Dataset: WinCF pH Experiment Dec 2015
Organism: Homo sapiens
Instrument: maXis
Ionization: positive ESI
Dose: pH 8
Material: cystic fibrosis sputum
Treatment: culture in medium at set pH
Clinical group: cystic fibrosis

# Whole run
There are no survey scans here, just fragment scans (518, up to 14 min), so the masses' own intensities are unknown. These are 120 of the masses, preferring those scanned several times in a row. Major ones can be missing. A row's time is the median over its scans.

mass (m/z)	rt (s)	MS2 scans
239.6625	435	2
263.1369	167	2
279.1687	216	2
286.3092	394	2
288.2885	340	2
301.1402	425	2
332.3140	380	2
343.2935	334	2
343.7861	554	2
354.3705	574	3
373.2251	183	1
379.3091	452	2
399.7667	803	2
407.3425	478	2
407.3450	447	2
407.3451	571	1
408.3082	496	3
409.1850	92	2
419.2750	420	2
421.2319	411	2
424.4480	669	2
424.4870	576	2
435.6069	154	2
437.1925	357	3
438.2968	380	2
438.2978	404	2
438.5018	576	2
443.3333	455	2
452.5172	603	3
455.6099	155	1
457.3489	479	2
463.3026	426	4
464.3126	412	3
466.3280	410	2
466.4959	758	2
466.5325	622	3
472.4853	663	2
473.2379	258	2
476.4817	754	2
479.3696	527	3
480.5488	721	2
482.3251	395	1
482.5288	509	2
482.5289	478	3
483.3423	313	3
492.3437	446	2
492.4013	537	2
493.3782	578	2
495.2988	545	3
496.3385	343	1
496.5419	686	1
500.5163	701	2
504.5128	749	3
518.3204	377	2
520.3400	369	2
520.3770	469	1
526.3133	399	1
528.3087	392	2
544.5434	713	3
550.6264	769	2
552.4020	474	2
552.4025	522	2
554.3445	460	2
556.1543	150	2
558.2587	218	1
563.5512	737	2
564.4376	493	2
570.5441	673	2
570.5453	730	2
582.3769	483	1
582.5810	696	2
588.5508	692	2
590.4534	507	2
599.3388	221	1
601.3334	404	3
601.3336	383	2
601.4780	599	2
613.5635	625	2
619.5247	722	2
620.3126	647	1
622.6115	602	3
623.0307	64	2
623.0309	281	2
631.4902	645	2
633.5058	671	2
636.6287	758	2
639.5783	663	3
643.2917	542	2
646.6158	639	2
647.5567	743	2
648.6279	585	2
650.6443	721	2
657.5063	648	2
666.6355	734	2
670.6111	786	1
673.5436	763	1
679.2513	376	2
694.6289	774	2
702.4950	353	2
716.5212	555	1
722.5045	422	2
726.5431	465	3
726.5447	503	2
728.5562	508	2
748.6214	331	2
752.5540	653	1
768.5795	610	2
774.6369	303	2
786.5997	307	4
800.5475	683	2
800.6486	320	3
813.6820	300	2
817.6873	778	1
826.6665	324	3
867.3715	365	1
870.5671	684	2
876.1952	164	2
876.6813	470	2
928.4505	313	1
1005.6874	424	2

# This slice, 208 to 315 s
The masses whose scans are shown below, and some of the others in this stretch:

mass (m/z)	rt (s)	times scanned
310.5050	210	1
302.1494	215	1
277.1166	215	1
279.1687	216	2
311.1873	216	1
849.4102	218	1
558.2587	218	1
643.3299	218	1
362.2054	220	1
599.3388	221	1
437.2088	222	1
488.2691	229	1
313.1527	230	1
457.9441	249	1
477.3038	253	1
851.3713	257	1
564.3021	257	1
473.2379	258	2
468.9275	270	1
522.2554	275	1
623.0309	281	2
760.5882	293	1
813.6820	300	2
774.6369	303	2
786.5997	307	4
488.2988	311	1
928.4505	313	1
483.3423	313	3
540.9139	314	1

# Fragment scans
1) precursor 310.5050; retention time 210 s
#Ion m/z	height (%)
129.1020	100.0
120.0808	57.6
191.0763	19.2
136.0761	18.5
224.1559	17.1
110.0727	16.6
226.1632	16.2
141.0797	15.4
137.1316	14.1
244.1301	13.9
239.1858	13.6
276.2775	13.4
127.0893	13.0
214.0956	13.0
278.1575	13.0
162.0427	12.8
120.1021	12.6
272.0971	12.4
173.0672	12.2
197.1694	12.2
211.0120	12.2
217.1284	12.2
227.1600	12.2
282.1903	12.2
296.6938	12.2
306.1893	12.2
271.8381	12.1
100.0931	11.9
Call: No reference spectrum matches. No formula scored well.

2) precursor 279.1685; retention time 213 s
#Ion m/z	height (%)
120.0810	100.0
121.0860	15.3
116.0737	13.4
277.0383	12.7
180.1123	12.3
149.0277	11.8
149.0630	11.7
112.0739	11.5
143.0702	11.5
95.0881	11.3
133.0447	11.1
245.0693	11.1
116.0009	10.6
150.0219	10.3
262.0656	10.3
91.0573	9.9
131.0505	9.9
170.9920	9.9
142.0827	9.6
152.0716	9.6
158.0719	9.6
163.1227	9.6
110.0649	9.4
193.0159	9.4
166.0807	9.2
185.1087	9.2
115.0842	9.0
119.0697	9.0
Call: C15H23N2O3+; most likely C15H22N2O3 as [M+H]+. No structure assigned.

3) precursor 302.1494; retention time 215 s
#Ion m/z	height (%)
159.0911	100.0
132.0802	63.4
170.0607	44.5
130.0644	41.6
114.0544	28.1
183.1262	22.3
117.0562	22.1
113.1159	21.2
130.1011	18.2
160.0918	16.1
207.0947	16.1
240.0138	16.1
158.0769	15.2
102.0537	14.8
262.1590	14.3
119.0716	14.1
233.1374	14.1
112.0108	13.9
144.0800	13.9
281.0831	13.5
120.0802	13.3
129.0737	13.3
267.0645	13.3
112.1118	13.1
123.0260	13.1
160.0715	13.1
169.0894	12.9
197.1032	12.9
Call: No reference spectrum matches. No formula scored well. Small ions: 159.0911 C10H11N2+, 132.0802 C9H10N+, 130.0644 C9H8N+, 114.0544 C5H8NO2+, 102.0537 C4H8NO2+.

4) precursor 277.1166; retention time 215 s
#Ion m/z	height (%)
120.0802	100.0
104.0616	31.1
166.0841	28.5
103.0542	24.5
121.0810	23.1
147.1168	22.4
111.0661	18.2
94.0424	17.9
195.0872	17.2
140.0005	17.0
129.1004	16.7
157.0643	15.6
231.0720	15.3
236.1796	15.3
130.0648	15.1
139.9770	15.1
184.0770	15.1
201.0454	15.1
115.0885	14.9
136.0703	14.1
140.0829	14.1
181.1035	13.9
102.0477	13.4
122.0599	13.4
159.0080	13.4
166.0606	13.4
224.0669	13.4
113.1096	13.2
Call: C14H17N2O4+; most likely C14H16N2O4 as [M+H]+. No structure assigned.

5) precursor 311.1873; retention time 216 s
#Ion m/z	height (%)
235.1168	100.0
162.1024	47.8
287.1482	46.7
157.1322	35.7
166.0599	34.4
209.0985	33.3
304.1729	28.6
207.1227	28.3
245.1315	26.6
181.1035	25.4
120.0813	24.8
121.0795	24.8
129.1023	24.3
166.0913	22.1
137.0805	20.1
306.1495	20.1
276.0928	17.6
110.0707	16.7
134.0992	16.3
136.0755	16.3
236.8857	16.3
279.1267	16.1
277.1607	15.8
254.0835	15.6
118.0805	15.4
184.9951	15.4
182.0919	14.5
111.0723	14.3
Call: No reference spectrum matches. No formula scored well. Small ions: 129.1023 C6H13N2O+, 120.0813 C8H10N+.

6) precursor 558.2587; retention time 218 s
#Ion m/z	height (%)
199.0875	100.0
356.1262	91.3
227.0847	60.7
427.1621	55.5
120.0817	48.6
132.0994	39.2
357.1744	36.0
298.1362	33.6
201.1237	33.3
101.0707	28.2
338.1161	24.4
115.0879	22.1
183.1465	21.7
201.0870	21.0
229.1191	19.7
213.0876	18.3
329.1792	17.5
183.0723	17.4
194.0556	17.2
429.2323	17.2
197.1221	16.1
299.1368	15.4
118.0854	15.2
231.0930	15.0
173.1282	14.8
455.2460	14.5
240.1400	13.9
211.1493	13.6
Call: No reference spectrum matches. No formula scored well. Small ions: 118.0854 C5H12NO2+, 101.0707 C4H9N2O+.

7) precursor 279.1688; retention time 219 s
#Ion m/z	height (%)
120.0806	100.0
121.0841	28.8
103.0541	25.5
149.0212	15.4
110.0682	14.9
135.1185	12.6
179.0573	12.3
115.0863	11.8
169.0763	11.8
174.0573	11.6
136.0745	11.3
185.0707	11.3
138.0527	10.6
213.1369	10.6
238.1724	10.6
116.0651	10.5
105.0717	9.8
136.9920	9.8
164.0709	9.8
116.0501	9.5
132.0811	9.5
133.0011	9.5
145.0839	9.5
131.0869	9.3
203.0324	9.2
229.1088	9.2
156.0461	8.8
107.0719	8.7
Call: Fragments: 120.0806 C8H10N+, 103.0541 C8H7+. C15H23N2O3+; most likely C15H22N2O3 as [M+H]+. No structure assigned.

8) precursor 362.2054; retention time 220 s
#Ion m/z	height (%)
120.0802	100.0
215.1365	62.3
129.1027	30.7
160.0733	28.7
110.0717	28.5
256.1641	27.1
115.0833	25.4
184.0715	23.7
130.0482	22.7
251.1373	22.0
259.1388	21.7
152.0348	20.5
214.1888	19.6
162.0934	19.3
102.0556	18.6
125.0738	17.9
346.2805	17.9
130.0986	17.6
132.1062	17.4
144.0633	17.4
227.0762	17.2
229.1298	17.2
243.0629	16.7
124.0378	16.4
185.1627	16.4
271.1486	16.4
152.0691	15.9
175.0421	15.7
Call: Ion formula probably C19H28N3O4+.

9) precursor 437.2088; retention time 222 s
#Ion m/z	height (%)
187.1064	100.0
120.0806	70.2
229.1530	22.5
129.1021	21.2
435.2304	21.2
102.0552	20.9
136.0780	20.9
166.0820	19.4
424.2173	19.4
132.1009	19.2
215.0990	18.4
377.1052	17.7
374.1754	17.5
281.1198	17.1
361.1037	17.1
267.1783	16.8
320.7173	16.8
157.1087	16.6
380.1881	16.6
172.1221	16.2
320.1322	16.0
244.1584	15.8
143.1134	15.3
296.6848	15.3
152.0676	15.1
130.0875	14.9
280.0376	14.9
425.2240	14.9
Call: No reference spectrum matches. No formula scored well. Small ions: 120.0806 C8H10N+, 102.0552 C4H8NO2+.

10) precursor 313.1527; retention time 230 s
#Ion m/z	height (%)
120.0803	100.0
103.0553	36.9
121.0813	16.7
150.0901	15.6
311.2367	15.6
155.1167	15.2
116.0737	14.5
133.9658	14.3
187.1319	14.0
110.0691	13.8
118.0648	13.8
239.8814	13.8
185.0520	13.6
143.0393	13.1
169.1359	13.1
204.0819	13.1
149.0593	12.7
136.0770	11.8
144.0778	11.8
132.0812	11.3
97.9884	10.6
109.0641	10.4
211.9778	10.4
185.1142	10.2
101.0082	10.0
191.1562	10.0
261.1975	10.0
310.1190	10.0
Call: Peaks explained: 150.0901 C9H12NO+, 120.0803 C8H10N+. C18H21N2O3+; most likely C18H20N2O3 as [M+H]+. No structure assigned.

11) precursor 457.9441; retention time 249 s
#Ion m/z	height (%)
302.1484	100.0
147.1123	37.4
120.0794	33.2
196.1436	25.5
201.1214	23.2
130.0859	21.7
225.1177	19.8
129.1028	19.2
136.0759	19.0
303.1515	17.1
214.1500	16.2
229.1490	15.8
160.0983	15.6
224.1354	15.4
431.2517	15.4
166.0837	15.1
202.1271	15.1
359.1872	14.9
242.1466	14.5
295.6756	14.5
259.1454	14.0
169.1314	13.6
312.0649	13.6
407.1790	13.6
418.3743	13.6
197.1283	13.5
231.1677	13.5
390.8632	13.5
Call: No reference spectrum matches. No formula scored well. Small ions: 136.0759 C8H10NO+, 129.1028 C6H13N2O+.

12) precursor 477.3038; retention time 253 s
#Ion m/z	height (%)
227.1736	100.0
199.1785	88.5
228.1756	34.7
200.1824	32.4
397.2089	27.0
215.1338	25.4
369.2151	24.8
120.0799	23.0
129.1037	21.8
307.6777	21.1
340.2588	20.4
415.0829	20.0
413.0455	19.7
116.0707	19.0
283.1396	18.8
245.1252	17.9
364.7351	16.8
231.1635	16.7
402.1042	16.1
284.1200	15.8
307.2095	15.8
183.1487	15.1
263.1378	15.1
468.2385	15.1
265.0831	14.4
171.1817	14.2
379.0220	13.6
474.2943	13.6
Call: Ion formula probably C25H41N4O5+.

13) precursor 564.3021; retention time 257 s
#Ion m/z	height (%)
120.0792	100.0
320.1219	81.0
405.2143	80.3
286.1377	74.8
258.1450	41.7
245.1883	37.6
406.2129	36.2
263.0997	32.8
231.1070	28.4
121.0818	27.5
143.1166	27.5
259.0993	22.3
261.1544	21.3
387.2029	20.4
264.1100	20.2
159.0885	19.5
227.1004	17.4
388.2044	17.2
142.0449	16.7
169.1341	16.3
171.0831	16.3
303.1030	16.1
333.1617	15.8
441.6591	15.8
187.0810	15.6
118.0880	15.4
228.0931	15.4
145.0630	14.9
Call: Ion formula probably C27H42N5O8+. This scan alone may not settle the call.

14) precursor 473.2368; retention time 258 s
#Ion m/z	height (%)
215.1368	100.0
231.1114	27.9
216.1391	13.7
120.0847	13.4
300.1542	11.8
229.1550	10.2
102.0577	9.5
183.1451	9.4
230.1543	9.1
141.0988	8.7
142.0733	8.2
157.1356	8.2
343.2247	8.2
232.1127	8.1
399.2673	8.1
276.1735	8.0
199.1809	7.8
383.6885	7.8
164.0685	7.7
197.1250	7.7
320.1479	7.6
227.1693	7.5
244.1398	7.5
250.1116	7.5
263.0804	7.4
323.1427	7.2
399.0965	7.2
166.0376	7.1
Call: Ion formula probably C24H33N4O6+.

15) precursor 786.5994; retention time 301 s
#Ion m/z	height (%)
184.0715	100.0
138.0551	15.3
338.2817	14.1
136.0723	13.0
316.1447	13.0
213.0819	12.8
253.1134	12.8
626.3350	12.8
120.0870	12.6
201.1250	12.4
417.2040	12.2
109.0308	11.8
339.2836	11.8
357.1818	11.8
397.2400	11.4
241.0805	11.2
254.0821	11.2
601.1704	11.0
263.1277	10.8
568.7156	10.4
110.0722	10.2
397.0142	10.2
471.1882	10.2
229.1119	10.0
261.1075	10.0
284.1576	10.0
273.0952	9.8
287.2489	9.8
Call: Fragments: 263.1277 C15H19O4+, 261.1075 C8H22O7P+, 138.0551 C7H8NO2+. Fragments are those of a phosphatidylcholine. Mass fits PC 36:2, C44H84NO8P, as [M+H]+.

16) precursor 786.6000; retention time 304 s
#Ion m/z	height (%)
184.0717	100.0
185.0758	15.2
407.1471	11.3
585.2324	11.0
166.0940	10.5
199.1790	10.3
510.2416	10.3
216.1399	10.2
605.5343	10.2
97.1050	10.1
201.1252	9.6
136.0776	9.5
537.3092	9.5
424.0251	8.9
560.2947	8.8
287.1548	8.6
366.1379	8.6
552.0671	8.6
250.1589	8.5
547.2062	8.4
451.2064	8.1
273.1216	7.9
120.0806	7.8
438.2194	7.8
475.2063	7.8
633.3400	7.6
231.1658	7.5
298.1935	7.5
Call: Fragments are those of a phosphatidylcholine. Mass fits PC 36:2, C44H84NO8P, as [M+H]+.

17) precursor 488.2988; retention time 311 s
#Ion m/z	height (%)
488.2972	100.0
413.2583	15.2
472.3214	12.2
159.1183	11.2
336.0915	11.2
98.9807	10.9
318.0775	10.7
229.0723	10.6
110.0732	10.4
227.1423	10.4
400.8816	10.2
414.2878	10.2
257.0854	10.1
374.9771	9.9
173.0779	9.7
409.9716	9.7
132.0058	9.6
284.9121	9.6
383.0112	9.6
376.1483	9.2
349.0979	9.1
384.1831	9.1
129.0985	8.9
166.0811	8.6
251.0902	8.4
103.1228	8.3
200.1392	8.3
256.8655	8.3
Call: Ion formula probably C26H43NNaO6+. This scan alone may not settle the call.

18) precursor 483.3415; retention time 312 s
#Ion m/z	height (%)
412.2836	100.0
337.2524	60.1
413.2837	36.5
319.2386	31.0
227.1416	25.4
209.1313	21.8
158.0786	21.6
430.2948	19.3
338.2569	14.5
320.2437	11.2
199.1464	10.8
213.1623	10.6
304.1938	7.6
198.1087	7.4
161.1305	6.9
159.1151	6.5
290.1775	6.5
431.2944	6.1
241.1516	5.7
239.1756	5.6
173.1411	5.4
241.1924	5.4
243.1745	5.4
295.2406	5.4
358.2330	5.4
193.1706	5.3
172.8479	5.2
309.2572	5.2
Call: [M+NH4]+ of C26H43NO6; best candidate, uncertain: glycocholic acid, CC(CCC(=O)NCC(=O)O)C1CCC2C3C(O)CC4CC(O)CCC4(C)C3CC(O)C12C. Likely class: Steroids and steroid derivatives.
Chance of each structure for C26H43NO6 [M+NH4]+: glycocholic acid, CC(CCC(=O)NCC(=O)O)C1CCC2C3C(O)CC4CC(O)CCC4(C)C3CC(O)C12C: 0.66; CC(CCC(=O)NCC(=O)O)C1CCC2C3(O)CCC4CC(O)CCC4(C)C3CC(O)C12C: 0.04; glycohyocholic acid, CC(CCC(=O)NCC(=O)O)C1CCC2C3C(O)C(O)C4CC(O)CCC4(C)C3CCC12C: 0.03; other: 0.27

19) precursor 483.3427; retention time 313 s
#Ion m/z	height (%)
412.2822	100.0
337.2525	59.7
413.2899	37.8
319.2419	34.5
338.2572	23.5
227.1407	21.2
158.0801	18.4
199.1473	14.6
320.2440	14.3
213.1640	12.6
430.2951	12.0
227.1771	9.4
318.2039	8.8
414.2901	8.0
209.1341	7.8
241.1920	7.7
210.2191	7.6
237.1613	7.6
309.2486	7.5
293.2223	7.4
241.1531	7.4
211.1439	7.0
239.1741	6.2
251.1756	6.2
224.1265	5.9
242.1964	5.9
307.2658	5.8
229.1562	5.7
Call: Tentative: glycocholic acid (C26H43NO6, [M+NH4]+), CC(CCC(=O)NCC(=O)O)C1CCC2C3C(O)CC4CC(O)CCC4(C)C3CC(O)C12C, or a close isomer.

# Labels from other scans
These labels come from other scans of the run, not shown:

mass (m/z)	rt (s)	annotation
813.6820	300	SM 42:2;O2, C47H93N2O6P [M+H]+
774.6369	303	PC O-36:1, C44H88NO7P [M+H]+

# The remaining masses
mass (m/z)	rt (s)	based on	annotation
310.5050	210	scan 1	unlabelled
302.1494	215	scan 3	unlabelled
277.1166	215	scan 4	probably C14H16N2O4 [M+H]+
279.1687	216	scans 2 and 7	probably C15H22N2O3 [M+H]+
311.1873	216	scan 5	unlabelled
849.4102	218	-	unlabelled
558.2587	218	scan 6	unlabelled
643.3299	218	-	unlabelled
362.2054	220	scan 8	tentatively C19H28N3O4+
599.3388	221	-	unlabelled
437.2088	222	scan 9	unlabelled
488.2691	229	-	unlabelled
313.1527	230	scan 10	probably C18H20N2O3 [M+H]+
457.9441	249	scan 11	unlabelled
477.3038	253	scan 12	tentatively C25H41N4O5+
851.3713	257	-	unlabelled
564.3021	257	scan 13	tentatively C27H42N5O8+
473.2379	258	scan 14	tentatively C24H33N4O6+
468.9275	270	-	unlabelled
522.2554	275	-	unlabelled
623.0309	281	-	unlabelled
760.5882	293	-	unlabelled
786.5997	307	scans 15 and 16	PC 36:2, C44H84NO8P [M+H]+
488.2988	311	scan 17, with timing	probably [M+Na]+ of the molecule that gives 483.3423 (tentatively glycocholic acid)
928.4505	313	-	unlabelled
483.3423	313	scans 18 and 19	tentatively glycocholic acid, C26H43NO6 [M+NH4]+
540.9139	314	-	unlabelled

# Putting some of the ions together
- At 313 s, 2 masses probably come from one molecule, tentatively glycocholic acid (C26H43NO6): 483.3423 [M+NH4]+ and 488.2988 [M+Na]+.